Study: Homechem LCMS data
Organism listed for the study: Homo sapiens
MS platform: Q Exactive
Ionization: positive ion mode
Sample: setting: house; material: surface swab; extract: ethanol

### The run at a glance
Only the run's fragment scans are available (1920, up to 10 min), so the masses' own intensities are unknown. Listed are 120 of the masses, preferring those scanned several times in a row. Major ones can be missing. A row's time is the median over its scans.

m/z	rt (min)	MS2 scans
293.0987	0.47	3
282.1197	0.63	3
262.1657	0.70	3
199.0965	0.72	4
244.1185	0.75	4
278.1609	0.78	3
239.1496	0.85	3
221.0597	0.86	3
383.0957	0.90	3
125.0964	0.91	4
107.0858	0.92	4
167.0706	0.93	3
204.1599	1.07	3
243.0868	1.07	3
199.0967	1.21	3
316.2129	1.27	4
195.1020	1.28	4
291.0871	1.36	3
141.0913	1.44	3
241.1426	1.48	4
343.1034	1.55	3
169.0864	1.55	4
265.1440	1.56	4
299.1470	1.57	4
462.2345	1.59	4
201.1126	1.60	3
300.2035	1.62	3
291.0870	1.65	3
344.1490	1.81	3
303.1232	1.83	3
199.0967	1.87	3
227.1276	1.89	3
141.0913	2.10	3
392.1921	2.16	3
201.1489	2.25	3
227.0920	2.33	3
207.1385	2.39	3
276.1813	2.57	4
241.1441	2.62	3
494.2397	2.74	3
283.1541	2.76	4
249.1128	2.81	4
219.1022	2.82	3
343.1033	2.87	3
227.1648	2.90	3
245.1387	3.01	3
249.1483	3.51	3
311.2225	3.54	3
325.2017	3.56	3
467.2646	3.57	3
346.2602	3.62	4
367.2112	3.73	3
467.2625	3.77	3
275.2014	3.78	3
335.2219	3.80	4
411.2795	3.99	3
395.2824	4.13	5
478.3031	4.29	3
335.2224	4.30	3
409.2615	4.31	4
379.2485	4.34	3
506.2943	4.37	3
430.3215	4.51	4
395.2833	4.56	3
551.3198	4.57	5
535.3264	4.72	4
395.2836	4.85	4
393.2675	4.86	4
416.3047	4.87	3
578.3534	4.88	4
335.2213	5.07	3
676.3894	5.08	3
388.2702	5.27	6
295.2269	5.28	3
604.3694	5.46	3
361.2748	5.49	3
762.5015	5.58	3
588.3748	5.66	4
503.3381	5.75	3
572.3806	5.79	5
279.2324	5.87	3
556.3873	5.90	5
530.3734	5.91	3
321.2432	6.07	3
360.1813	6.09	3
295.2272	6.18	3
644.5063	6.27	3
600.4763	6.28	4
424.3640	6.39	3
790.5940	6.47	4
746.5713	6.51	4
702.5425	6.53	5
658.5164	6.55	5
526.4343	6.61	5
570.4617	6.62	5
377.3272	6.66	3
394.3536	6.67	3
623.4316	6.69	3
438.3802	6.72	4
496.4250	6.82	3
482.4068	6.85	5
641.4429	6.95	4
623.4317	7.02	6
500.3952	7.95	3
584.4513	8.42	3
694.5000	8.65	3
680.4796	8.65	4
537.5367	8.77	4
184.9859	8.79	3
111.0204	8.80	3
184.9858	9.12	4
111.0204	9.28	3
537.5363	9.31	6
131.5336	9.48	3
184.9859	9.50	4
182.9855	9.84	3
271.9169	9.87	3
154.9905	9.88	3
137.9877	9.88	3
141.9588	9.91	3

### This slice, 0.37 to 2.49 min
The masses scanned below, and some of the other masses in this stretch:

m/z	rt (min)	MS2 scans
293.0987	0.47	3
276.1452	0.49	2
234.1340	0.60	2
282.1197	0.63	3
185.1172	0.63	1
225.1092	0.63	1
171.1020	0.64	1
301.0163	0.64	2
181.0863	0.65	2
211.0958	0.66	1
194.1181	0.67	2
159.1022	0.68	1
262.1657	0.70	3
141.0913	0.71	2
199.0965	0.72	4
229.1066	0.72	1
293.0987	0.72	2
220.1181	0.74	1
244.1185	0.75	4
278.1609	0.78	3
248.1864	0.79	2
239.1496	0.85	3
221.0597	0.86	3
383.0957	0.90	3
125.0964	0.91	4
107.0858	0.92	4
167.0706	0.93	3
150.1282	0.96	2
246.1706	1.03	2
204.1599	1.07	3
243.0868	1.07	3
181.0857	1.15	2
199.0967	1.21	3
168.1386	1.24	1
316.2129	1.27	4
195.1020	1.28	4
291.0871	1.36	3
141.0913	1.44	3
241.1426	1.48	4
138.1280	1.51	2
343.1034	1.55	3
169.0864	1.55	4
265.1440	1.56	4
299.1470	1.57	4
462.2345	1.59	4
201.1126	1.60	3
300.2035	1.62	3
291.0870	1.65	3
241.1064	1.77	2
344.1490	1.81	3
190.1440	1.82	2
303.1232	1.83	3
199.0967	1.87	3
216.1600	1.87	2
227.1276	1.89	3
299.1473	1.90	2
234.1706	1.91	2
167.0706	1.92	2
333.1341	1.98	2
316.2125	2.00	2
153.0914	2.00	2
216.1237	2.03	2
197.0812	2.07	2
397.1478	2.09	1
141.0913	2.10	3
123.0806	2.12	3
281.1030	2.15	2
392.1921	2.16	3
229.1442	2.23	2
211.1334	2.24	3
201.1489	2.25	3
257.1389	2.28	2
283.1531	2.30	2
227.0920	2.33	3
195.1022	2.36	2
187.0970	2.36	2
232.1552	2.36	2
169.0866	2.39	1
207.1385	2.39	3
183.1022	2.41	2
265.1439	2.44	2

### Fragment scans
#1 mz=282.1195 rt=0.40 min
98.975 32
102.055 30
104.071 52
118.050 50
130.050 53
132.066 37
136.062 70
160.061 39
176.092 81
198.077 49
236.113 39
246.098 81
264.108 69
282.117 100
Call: Mass differences fit 2 H2O to 246.098, CH2O2 to 236.113, C6H10O4 to 136.062, C6H12O6 to 102.055. Small ions: 160.061 C6H10NO4+, 132.066 C5H10NO3+, 130.050 C5H8NO3+, 118.050 C4H8NO3+, 104.071 C4H10NO2+, 102.055 C4H8NO2+.

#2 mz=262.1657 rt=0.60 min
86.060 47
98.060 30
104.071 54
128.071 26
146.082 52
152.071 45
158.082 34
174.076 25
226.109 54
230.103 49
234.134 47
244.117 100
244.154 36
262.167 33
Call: Ion formula probably C12H24NO5+. Estimated probability 0.63.
Peak formulas, by exact mass: 262.167 = precursor | 244.154 = C12H22NO4+ (H2O lost) | 234.134 = C10H20NO5+ (C2H4 lost) | 174.076 = C7H12NO4+ (C5H12O lost) | 158.082 = C7H12NO3+ (C5H12O2 lost) | 146.082 = C6H12NO3+ (C6H12O2 lost) | 128.071 = C6H10NO2+ (C6H14O3 lost) | 104.071 = C4H10NO2+ (C8H14O3 lost) | 98.060 = C5H8NO+ (C7H16O4 lost) | 86.060 = C4H8NO+ (C8H16O4 lost)

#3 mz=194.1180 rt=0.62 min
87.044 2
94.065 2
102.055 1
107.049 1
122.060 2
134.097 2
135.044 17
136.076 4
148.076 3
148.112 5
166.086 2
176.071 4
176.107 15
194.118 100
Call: Ion formula C11H16NO2+; adduct and structure open. A better scan would help confirm this. Estimated probability 0.97.
Peak formulas, by exact mass: 194.118 = precursor | 176.107 = C11H14NO+ (H2O lost) | 166.086 = C9H12NO2+ (C2H4 lost) | 148.112 = C10H14N+ (CH2O2 lost) | 148.076 = C9H10NO+ (C2H6O lost) | 136.076 = C8H10NO+ (C3H6O lost) | 135.044 = C8H7O2+ (C3H9N lost) | 134.097 = C9H12N+ (C2H4O2 lost) | 122.060 = C7H8NO+ (C4H8O lost) | 107.049 = C7H7O+ (C4H9NO lost) | 102.055 = C4H8NO2+ (C7H8 lost) | 94.065 = C6H8N+ (C5H8O2 lost) | 87.044 = C4H7O2+ (C7H9N lost)

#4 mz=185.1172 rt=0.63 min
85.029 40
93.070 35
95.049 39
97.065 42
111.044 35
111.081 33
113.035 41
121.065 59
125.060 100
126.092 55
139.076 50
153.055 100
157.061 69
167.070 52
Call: Likely formula C10H16O3 ([M+H]+, ion C10H17O3+). A better scan would help confirm this. Estimated probability 0.71.
Peak formulas, by exact mass: 139.076 = C8H11O2+ (C2H6O lost) | 125.060 = C7H9O2+ (C3H8O lost) | 121.065 = C8H9O+ | 111.081 = C7H11O+ (C3H6O2 lost) | 111.044 = C6H7O2+ (C4H10O lost) | 97.065 = C6H9O+ (C4H8O2 lost) | 95.049 = C6H7O+ (C4H10O2 lost) | 93.070 = C7H9+ (C3H8O3 lost) | 85.029 = C4H5O2+ (C6H12O lost)

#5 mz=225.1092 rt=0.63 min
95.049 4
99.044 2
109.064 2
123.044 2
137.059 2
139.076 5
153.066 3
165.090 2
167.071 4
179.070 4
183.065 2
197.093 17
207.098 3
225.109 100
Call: Ion formula probably C10H18NaO4+. A better scan would help confirm this.

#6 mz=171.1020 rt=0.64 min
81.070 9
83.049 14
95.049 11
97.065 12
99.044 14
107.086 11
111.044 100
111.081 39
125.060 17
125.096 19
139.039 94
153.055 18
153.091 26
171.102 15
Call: Likely formula C9H14O3 ([M+H]+, ion C9H15O3+). Estimated probability 0.80.
Peak formulas, by exact mass: 171.102 = precursor | 153.091 = C9H13O2+ (H2O lost) | 125.060 = C7H9O2+ (C2H6O lost) | 111.081 = C7H11O+ (C2H4O2 lost) | 111.044 = C6H7O2+ (C3H8O lost) | 107.086 = C8H11+ (CH2O2 + H2O lost) | 99.044 = C5H7O2+ (C4H8O lost) | 97.065 = C6H9O+ (C3H6O2 lost) | 95.049 = C6H7O+ (C3H8O2 lost) | 83.049 = C5H7O+ (C4H8O2 lost) | 81.070 = C6H9+ (C3H6O3 lost)

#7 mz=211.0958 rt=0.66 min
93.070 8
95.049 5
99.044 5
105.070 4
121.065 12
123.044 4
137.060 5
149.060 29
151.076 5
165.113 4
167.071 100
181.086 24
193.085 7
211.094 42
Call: Ion formula probably C11H15O4+. A better scan would help confirm this. Estimated probability 0.64.
Peak formulas, by exact mass: 211.094 = precursor | 193.085 = C11H13O3+ (H2O lost) | 181.086 = C10H13O3+ (CH2O lost) | 167.071 = C9H11O3+ (C2H4O lost) | 151.076 = C9H11O2+ (C2H4O2 lost) | 149.060 = C9H9O2+ (C2H6O2 lost) | 137.060 = C8H9O2+ (C3H6O2 lost) | 123.044 = C7H7O2+ (C4H8O2 lost) | 121.065 = C8H9O+ (C3H6O3 lost) | 105.070 = C8H9+ (C3H6O4 lost) | 99.044 = C5H7O2+ (C6H8O2 lost) | 95.049 = C6H7O+ (C5H8O3 lost) | 93.070 = C7H9+ (C4H6O4 lost)

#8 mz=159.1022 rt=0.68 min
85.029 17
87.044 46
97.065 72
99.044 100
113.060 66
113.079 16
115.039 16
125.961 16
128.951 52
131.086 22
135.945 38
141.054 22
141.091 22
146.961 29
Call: Likely formula C8H14O3 ([M+H]+, ion C8H15O3+). Estimated probability 0.86.
Peak formulas, by exact mass: 141.091 = C8H13O2+ (H2O lost) | 115.039 = C5H7O3+ (C3H8 lost) | 113.060 = C6H9O2+ (C2H6O lost) | 99.044 = C5H7O2+ (C3H8O lost) | 97.065 = C6H9O+ (C2H6O2 lost) | 87.044 = C4H7O2+ (C4H8O lost) | 85.029 = C4H5O2+ (C4H10O lost)

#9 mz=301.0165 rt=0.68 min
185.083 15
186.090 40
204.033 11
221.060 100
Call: Mass differences fit SO3 to 221.060. Candidate ion formulas, none certain: C10H10ClN4O3S+, score 0.40.

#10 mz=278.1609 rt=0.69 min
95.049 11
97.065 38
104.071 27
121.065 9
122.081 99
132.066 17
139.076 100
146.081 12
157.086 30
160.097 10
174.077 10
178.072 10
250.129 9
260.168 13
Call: Candidate ion formulas, none certain: C12H24NO6+, score 0.65. If C12H24NO6+: assigned ions: 250.129 C10H20NO6+, 178.072 C6H12NO5+, 174.077 C7H12NO4+, 160.097 C7H14NO3+, 157.086 C8H13O3+, 139.076 C8H11O2+, 121.065 C8H9O+, 97.065 C6H9O+, 95.049 C6H7O+.

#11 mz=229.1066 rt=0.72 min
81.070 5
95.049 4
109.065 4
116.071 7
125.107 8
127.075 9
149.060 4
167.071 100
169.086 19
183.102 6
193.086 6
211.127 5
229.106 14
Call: Ion formula probably C11H17O5+. A better scan would help confirm this. Estimated probability 0.71.
Chance of each structure for C11H16O5 [M+H]+: 3-(4-hydroxy-3,5-dimethoxyphenyl)propane-1,2-diol, COc1cc(CC(O)CO)cc(OC)c1O, p=28% | other, p=72%
Peak formulas, by exact mass: 229.106 = precursor | 193.086 = C11H13O3+ (2 H2O lost) | 183.102 = C10H15O3+ (CH2O2 lost) | 169.086 = C9H13O3+ (C2H4O2 lost) | 167.071 = C9H11O3+ (C2H6O2 lost) | 149.060 = C9H9O2+ | 127.075 = C7H11O2+ (C4H6O3 lost) | 109.065 = C7H9O+ (C4H8O4 lost) | 95.049 = C6H7O+ (C5H10O4 lost) | 81.070 = C6H9+ (C5H8O5 lost)

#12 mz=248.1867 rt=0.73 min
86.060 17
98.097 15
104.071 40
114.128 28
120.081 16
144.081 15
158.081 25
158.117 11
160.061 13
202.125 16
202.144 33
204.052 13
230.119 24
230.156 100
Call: Ion formula C12H26NO4+; adduct and structure open. A better scan would help confirm this.

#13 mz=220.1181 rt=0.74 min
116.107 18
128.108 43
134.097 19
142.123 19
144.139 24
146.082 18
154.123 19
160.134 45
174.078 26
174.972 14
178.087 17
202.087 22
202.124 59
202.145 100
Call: Ion formula C9H18NO5+; adduct and structure open. A better scan would help confirm this.

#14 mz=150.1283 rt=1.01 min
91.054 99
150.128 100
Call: Ion formula C10H16N+; adduct and structure open. Estimated probability 1.00. Likely class: Benzene and substituted derivatives.
Peak formulas, by exact mass: 150.128 = precursor | 91.054 = C7H7+ (C3H9N lost)

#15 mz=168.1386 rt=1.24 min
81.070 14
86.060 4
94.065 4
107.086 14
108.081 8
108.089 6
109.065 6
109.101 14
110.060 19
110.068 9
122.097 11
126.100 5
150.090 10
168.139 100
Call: Ion formula C10H18NO+; adduct and structure open. Estimated probability 1.00.
Peak formulas, by exact mass: 168.139 = precursor | 122.097 = C8H12N+ (C2H6O lost) | 110.060 = C6H8NO+ (C4H10 lost) | 109.101 = C8H13+ (C2H5NO lost) | 109.065 = C7H9O+ (C3H9N lost) | 108.081 = C7H10N+ (C3H8O lost) | 107.086 = C8H11+ (C2H7NO lost) | 94.065 = C6H8N+ (C4H10O lost) | 86.060 = C4H8NO+ (C6H10 lost) | 81.070 = C6H9+ (C4H9NO lost)

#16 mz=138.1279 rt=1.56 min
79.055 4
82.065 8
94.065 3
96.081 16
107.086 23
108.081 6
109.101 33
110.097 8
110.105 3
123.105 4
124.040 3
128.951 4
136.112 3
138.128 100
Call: Ion formula C9H16N+; adduct and structure open. Estimated probability 1.00.
Peak formulas, by exact mass: 138.128 = precursor | 110.097 = C7H12N+ (C2H4 lost) | 109.101 = C8H13+ (CH3N lost) | 108.081 = C7H10N+ (C2H6 lost) | 107.086 = C8H11+ (CH5N lost) | 96.081 = C6H10N+ (C3H6 lost) | 94.065 = C6H8N+ (C3H8 lost) | 82.065 = C5H8N+ (C4H8 lost) | 79.055 = C6H7+ (C3H9N lost)

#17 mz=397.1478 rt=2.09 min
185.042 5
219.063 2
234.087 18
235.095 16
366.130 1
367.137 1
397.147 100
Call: Tentatively Dihydrosyringin, COc1cc(CCCO)cc(OC)c1OC1OC(CO)C(O)C(O)C1O or a related isomer (C17H26O9, [M+Na]+). Estimated probability 0.54.
Peak formulas, by exact mass: 397.147 = precursor | 367.137 = C16H24NaO8+ (CH2O lost) | 235.095 = C11H16NaO4+ (C6H10O5 lost) | 234.087 = C11H15NaO4+• | 219.063 = C10H12NaO4+ (C7H14O5 lost) | 185.042 = C6H10NaO5+

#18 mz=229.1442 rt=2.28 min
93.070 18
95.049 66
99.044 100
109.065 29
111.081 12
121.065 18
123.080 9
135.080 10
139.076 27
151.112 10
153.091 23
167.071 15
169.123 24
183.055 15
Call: Ion formula C12H21O4+; adduct and structure open. May be an in-source fragment. Estimated probability 0.99.
Peak formulas, by exact mass: 169.123 = C10H17O2+ (C2H4O2 lost) | 167.071 = C9H11O3+ | 153.091 = C9H13O2+ (C3H8O2 lost) | 151.112 = C10H15O+ (C2H6O3 lost) | 139.076 = C8H11O2+ (C4H10O2 lost) | 121.065 = C8H9O+ | 111.081 = C7H11O+ (C5H10O3 lost) | 109.065 = C7H9O+ (C5H12O3 lost) | 99.044 = C5H7O2+ (C7H14O2 lost) | 95.049 = C6H7O+ (C6H14O3 lost) | 93.070 = C7H9+ (C5H12O4 lost)

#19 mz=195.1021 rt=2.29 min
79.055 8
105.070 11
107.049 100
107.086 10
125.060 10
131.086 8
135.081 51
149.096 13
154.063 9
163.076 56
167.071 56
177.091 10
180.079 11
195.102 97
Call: Ion formula C11H15O3+; adduct and structure open. Estimated probability 1.00.
Peak formulas, by exact mass: 195.102 = precursor | 180.079 = C10H12O3+• | 177.091 = C11H13O2+ (H2O lost) | 167.071 = C9H11O3+ (C2H4 lost) | 163.076 = C10H11O2+ (CH4O lost) | 149.096 = C10H13O+ (CH2O2 lost) | 131.086 = C10H11+ (CH2O2 + H2O lost) | 125.060 = C7H9O2+ (C4H6O lost) | 107.086 = C8H11+ (C3H4O3 lost) | 107.049 = C7H7O+ (C4H8O2 lost) | 105.070 = C8H9+ (C3H6O3 lost) | 79.055 = C6H7+ (C5H8O3 lost)

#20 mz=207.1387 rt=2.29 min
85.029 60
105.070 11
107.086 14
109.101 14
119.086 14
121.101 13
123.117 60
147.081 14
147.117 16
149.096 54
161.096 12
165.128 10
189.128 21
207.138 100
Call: Ion formula C13H19O2+; adduct and structure open. Estimated probability 0.99.
Peak formulas, by exact mass: 207.138 = precursor | 189.128 = C13H17O+ (H2O lost) | 165.128 = C11H17O+ (C2H2O lost) | 161.096 = C11H13O+ (C2H6O lost) | 149.096 = C10H13O+ (C3H6O lost) | 147.117 = C11H15+ (C2H4O2 lost) | 147.081 = C10H11O+ (C3H8O lost) | 123.117 = C9H15+ (C4H4O2 lost) | 119.086 = C9H11+ (C4H8O2 lost) | 109.101 = C8H13+ (C5H6O2 lost) | 107.086 = C8H11+ (C5H8O2 lost) | 105.070 = C8H9+ (C5H10O2 lost) | 85.029 = C4H5O2+ (C9H14 lost)

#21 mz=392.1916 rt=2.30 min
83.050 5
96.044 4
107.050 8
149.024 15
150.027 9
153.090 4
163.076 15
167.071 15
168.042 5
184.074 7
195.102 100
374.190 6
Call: This mass peaks at the same time as that of scan 17, and the two masses fit one molecule, C17H26O9, as [M+Na]+ there and [M+NH4]+ here. The ion is then C17H30NO9+.
Peak formulas, by exact mass: 195.102 = C11H15O3+ (C6H15NO6 lost) | 167.071 = C9H11O3+ | 163.076 = C10H11O2+ | 149.024 = C8H5O3+ | 107.050 = C7H7O+ | 83.050 = C5H7O+

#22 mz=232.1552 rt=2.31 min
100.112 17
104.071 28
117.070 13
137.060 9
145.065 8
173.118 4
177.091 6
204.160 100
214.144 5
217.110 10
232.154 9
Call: Ion formula probably C11H22NO4+. Estimated probability 0.81.
Peak formulas, by exact mass: 232.154 = precursor | 214.144 = C11H20NO3+ (H2O lost) | 204.160 = C10H22NO3+ (CO lost) | 173.118 = C9H17O3+ (C2H5NO lost) | 137.060 = C8H9O2+ | 117.070 = C9H9+ | 104.071 = C4H10NO2+ (C7H12O2 lost) | 100.112 = C6H14N+ (C5H8O4 lost)

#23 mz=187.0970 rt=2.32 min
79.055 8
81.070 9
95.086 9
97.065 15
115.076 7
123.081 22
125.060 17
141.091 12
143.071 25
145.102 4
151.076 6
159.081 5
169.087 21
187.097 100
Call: Ion formula C9H15O4+; adduct and structure open. Estimated probability 1.00.
Peak formulas, by exact mass: 187.097 = precursor | 169.087 = C9H13O3+ (H2O lost) | 151.076 = C9H11O2+ (2 H2O lost) | 143.071 = C7H11O3+ (C2H4O lost) | 141.091 = C8H13O2+ (CH2O2 lost) | 125.060 = C7H9O2+ (C2H6O2 lost) | 115.076 = C6H11O2+ (C3H4O2 lost) | 97.065 = C6H9O+ (C3H6O3 lost) | 95.086 = C7H11+ (C2H4O4 lost) | 81.070 = C6H9+ (C3H6O4 lost) | 79.055 = C6H7+ (C3H8O4 lost)

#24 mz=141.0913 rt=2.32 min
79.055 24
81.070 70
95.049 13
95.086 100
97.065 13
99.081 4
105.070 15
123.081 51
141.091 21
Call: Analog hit: Terrein | CC=CC1=CC(=O)C(O)C1O | [M+H]+ | delta -13.9793 | +H2 -O. Ion C8H13O2+, neutral C8H12O2. Most simply a carbonyl reduced to CH2, position undetermined.
Peak formulas, by exact mass: 141.091 = precursor | 105.070 = C8H9+ (2 H2O lost) | 97.065 = C6H9O+ (C2H4O lost) | 95.086 = C7H11+ (CH2O2 lost) | 95.049 = C6H7O+ (C2H6O lost) | 81.070 = C6H9+ (C2H4O2 lost) | 79.055 = C6H7+ (C2H6O2 lost)

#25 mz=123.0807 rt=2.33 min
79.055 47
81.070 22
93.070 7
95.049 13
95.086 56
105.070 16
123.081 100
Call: Ion formula C8H11O+; adduct and structure open. Estimated probability 1.00.
Peak formulas, by exact mass: 105.070 = C8H9+ (H2O lost) | 95.086 = C7H11+ (CO lost) | 95.049 = C6H7O+ (C2H4 lost) | 93.070 = C7H9+ (CH2O lost) | 81.070 = C6H9+ (C2H2O lost) | 79.055 = C6H7+ (C2H4O lost)

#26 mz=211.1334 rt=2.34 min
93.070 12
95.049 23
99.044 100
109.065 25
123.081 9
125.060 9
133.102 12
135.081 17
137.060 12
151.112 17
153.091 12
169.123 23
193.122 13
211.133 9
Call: Ion formula C12H19O3+; adduct and structure open. Estimated probability 1.00.
Peak formulas, by exact mass: 211.133 = precursor | 193.122 = C12H17O2+ (H2O lost) | 169.123 = C10H17O2+ (C2H2O lost) | 153.091 = C9H13O2+ (C3H6O lost) | 151.112 = C10H15O+ (C2H4O2 lost) | 137.060 = C8H9O2+ (C4H10O lost) | 125.060 = C7H9O2+ (C5H10O lost) | 109.065 = C7H9O+ (C5H10O2 lost) | 99.044 = C5H7O2+ (C7H12O lost) | 95.049 = C6H7O+ (C6H12O2 lost) | 93.070 = C7H9+ (C5H10O3 lost)

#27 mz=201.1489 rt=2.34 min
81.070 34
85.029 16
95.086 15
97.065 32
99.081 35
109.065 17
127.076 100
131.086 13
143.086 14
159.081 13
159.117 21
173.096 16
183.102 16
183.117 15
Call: Likely formula C11H20O3 ([M+H]+, ion C11H21O3+). Estimated probability 0.93.
Peak formulas, by exact mass: 131.086 = C10H11+ | 127.076 = C7H11O2+ (C4H10O lost) | 109.065 = C7H9O+ | 99.081 = C6H11O+ (C5H10O2 lost) | 97.065 = C6H9O+ (C5H12O2 lost) | 95.086 = C7H11+ (C4H10O3 lost) | 85.029 = C4H5O2+ (C7H16O lost) | 81.070 = C6H9+ (C5H12O3 lost)

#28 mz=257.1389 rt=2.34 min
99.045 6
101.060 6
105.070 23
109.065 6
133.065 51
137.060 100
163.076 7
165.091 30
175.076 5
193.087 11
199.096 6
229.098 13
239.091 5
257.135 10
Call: Likely formula C13H20O5 ([M+H]+, ion C13H21O5+). Estimated probability 0.95.
Chance of each structure for C13H20O5 [M+H]+: 2-[4-(3-Hydroxypropyl)-2-methoxyphenoxy]-1,3-propanediol, COc1cc(CCCO)ccc1OC(CO)CO, p=17% | other, p=83%
Peak formulas, by exact mass: 199.096 = C10H15O4+ (C3H6O lost) | 193.087 = C11H13O3+ | 175.076 = C11H11O2+ | 165.091 = C10H13O2+ (C3H8O3 lost) | 163.076 = C10H11O2+ | 137.060 = C8H9O2+ (C5H12O3 lost) | 133.065 = C9H9O+ | 109.065 = C7H9O+ (C6H12O4 lost) | 105.070 = C8H9+ (C5H12O5 lost) | 101.060 = C5H9O2+ (C8H12O3 lost) | 99.045 = C5H7O2+ (C8H14O3 lost)

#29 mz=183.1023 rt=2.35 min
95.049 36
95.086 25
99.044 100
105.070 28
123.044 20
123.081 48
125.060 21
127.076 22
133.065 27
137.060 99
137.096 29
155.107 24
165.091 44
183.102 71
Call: Ion formula C10H15O3+; adduct and structure open. Estimated probability 1.00.
Peak formulas, by exact mass: 183.102 = precursor | 165.091 = C10H13O2+ (H2O lost) | 155.107 = C9H15O2+ (CO lost) | 137.096 = C9H13O+ (CH2O2 lost) | 137.060 = C8H9O2+ (C2H6O lost) | 133.065 = C9H9O+ | 127.076 = C7H11O2+ (C3H4O lost) | 125.060 = C7H9O2+ (C3H6O lost) | 123.044 = C7H7O2+ (C3H8O lost) | 105.070 = C8H9+ (C2H6O3 lost) | 99.044 = C5H7O2+ (C5H8O lost) | 95.086 = C7H11+ (C3H4O3 lost) | 95.049 = C6H7O+ (C4H8O2 lost)

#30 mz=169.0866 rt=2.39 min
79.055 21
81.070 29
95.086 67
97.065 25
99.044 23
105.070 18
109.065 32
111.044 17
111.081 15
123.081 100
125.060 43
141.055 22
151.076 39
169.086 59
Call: Ion formula C9H13O3+; adduct and structure open. Estimated probability 0.99.
Peak formulas, by exact mass: 169.086 = precursor | 151.076 = C9H11O2+ (H2O lost) | 141.055 = C7H9O3+ (C2H4 lost) | 125.060 = C7H9O2+ (C2H4O lost) | 111.081 = C7H11O+ (C2H2O2 lost) | 111.044 = C6H7O2+ (C3H6O lost) | 109.065 = C7H9O+ (C2H4O2 lost) | 105.070 = C8H9+ (CH2O2 + H2O lost) | 99.044 = C5H7O2+ (C4H6O lost) | 97.065 = C6H9O+ (C3H4O2 lost) | 95.086 = C7H11+ (C2H2O3 lost) | 81.070 = C6H9+ (C3H4O3 lost) | 79.055 = C6H7+ (C3H6O3 lost)

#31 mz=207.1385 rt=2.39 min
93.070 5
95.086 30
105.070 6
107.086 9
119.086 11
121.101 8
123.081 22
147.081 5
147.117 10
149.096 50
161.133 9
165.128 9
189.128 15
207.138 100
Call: Ion formula C13H19O2+; adduct and structure open. Estimated probability 1.00.
Peak formulas, by exact mass: 207.138 = precursor | 189.128 = C13H17O+ (H2O lost) | 165.128 = C11H17O+ (C2H2O lost) | 161.133 = C12H17+ (CH2O2 lost) | 149.096 = C10H13O+ (C3H6O lost) | 147.117 = C11H15+ (C2H4O2 lost) | 147.081 = C10H11O+ (C3H8O lost) | 119.086 = C9H11+ (C4H8O2 lost) | 107.086 = C8H11+ (C5H8O2 lost) | 105.070 = C8H9+ (C5H10O2 lost) | 95.086 = C7H11+ (C6H8O2 lost) | 93.070 = C7H9+ (C6H10O2 lost)

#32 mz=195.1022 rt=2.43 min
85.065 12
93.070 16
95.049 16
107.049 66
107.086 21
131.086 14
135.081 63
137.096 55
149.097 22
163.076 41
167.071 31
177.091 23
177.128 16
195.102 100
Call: Ion formula C11H15O3+; adduct and structure open. Estimated probability 1.00.
Peak formulas, by exact mass: 195.102 = precursor | 177.091 = C11H13O2+ (H2O lost) | 167.071 = C9H11O3+ (C2H4 lost) | 163.076 = C10H11O2+ (CH4O lost) | 149.097 = C10H13O+ (CH2O2 lost) | 137.096 = C9H13O+ (C2H2O2 lost) | 131.086 = C10H11+ (CH2O2 + H2O lost) | 107.086 = C8H11+ (C3H4O3 lost) | 107.049 = C7H7O+ (C4H8O2 lost) | 95.049 = C6H7O+ (C5H8O2 lost) | 93.070 = C7H9+ (C4H6O3 lost) | 85.065 = C5H9O+ (C6H6O2 lost)

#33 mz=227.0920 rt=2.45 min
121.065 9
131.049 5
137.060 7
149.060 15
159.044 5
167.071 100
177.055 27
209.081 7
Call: Likely formula C11H14O5 ([M+H]+, ion C11H15O5+). Estimated probability 0.98.
Peak formulas, by exact mass: 209.081 = C11H13O4+ (H2O lost) | 177.055 = C10H9O3+ | 167.071 = C9H11O3+ (C2H4O2 lost) | 159.044 = C10H7O2+ | 149.060 = C9H9O2+ (C2H6O3 lost) | 137.060 = C8H9O2+ (C3H6O3 lost) | 131.049 = C9H7O+ | 121.065 = C8H9O+ (C3H6O4 lost)

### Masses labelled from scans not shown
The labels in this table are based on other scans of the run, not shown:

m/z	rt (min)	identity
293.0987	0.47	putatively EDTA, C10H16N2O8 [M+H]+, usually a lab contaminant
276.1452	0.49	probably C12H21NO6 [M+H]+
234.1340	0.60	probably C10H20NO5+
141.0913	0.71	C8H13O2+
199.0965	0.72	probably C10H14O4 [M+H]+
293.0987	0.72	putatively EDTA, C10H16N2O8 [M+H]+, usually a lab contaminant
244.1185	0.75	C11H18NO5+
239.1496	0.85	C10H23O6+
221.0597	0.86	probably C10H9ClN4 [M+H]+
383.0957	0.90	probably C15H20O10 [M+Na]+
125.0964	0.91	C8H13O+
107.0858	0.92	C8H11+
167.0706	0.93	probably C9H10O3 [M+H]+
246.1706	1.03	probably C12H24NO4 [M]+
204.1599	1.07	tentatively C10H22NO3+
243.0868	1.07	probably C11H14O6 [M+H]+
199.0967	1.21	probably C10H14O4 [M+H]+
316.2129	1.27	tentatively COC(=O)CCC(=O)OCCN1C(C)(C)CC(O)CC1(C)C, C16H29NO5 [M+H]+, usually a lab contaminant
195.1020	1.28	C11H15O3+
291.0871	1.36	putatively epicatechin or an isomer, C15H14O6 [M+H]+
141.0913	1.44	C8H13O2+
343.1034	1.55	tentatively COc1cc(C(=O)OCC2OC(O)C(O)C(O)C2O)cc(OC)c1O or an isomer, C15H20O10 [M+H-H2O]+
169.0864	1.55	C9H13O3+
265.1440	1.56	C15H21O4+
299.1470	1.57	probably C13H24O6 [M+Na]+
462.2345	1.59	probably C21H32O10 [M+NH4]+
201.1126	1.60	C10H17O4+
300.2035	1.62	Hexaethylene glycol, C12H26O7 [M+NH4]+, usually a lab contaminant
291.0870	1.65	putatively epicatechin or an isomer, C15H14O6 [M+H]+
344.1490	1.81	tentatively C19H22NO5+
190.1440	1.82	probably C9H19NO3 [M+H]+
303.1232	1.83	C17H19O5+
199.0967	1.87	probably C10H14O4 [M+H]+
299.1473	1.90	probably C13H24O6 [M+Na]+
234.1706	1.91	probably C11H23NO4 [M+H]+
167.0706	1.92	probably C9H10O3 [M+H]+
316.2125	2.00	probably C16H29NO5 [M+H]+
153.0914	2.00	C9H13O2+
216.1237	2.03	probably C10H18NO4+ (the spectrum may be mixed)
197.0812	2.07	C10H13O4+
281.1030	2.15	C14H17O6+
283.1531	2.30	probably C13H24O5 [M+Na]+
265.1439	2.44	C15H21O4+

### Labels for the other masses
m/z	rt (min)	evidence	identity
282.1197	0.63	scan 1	unassigned
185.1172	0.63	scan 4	probably C10H16O3 [M+H]+
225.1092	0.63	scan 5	tentatively C10H18NaO4+
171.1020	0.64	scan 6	probably C9H14O3 [M+H]+
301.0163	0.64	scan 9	unassigned
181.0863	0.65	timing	probably [M+H-H2O]+ of the molecule that gives 199.0965 (C10H14O4)
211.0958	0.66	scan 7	tentatively C11H15O4+
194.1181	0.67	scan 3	probably C11H16NO2+
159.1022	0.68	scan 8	probably C8H14O3 [M+H]+
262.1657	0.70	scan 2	tentatively C12H24NO5+
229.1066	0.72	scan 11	tentatively C11H17O5+
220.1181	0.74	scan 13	probably C9H18NO5+
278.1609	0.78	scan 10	unassigned
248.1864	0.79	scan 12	probably C12H26NO4+
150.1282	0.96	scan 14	C10H16N+
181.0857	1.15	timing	probably [M+H-H2O]+ of the molecule that gives 199.0967 (C10H14O4)
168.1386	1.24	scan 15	C10H18NO+
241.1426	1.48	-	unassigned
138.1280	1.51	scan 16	C9H16N+
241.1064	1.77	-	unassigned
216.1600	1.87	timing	probably [M+H-H2O]+ of the molecule that gives 234.1706 (C11H23NO4)
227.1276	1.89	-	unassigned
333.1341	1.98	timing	probably [2M+H]+ of the molecule that gives 167.0706 (C9H10O3)
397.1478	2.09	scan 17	tentatively Dihydrosyringin or an isomer, C17H26O9 [M+Na]+
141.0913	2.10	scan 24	probably C8H12O2 [M+H]+
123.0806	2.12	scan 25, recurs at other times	C8H11O+ (perhaps background, or a peak's tail)
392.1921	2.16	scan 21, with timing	probably [M+NH4]+ of the molecule that gives 397.1478 (tentatively Dihydrosyringin or an isomer)
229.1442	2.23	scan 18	C12H21O4+
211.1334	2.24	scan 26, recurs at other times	C12H19O3+ (perhaps background, or a peak's tail)
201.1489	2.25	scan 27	probably C11H20O3 [M+H]+
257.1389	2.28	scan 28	probably C13H20O5 [M+H]+
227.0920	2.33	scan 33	probably C11H14O5 [M+H]+
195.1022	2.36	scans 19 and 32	C11H15O3+
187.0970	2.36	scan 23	C9H15O4+
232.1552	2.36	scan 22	tentatively C11H22NO4+
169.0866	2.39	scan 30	C9H13O3+
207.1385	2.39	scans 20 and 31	C13H19O2+
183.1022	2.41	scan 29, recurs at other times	C10H15O3+ (perhaps background, or a peak's tail)

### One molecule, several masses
- At 0.72 min, 2 masses probably come from one molecule, C10H14O4: 199.0965 [M+H]+ and 181.0863 [M+H-H2O]+.
- At 1.21 min, 2 masses probably come from one molecule, C10H14O4: 199.0967 [M+H]+ and 181.0857 [M+H-H2O]+.
- At 1.91 min, 2 masses probably come from one molecule, C11H23NO4: 234.1706 [M+H]+ and 216.1600 [M+H-H2O]+.
- At 1.92 min, 2 masses probably come from one molecule, C9H10O3: 167.0706 [M+H]+ and 333.1341 [2M+H]+.
- At 2.09 min, 2 masses probably come from one molecule, tentatively Dihydrosyringin or an isomer (C17H26O9): 397.1478 [M+Na]+ and 392.1921 [M+NH4]+.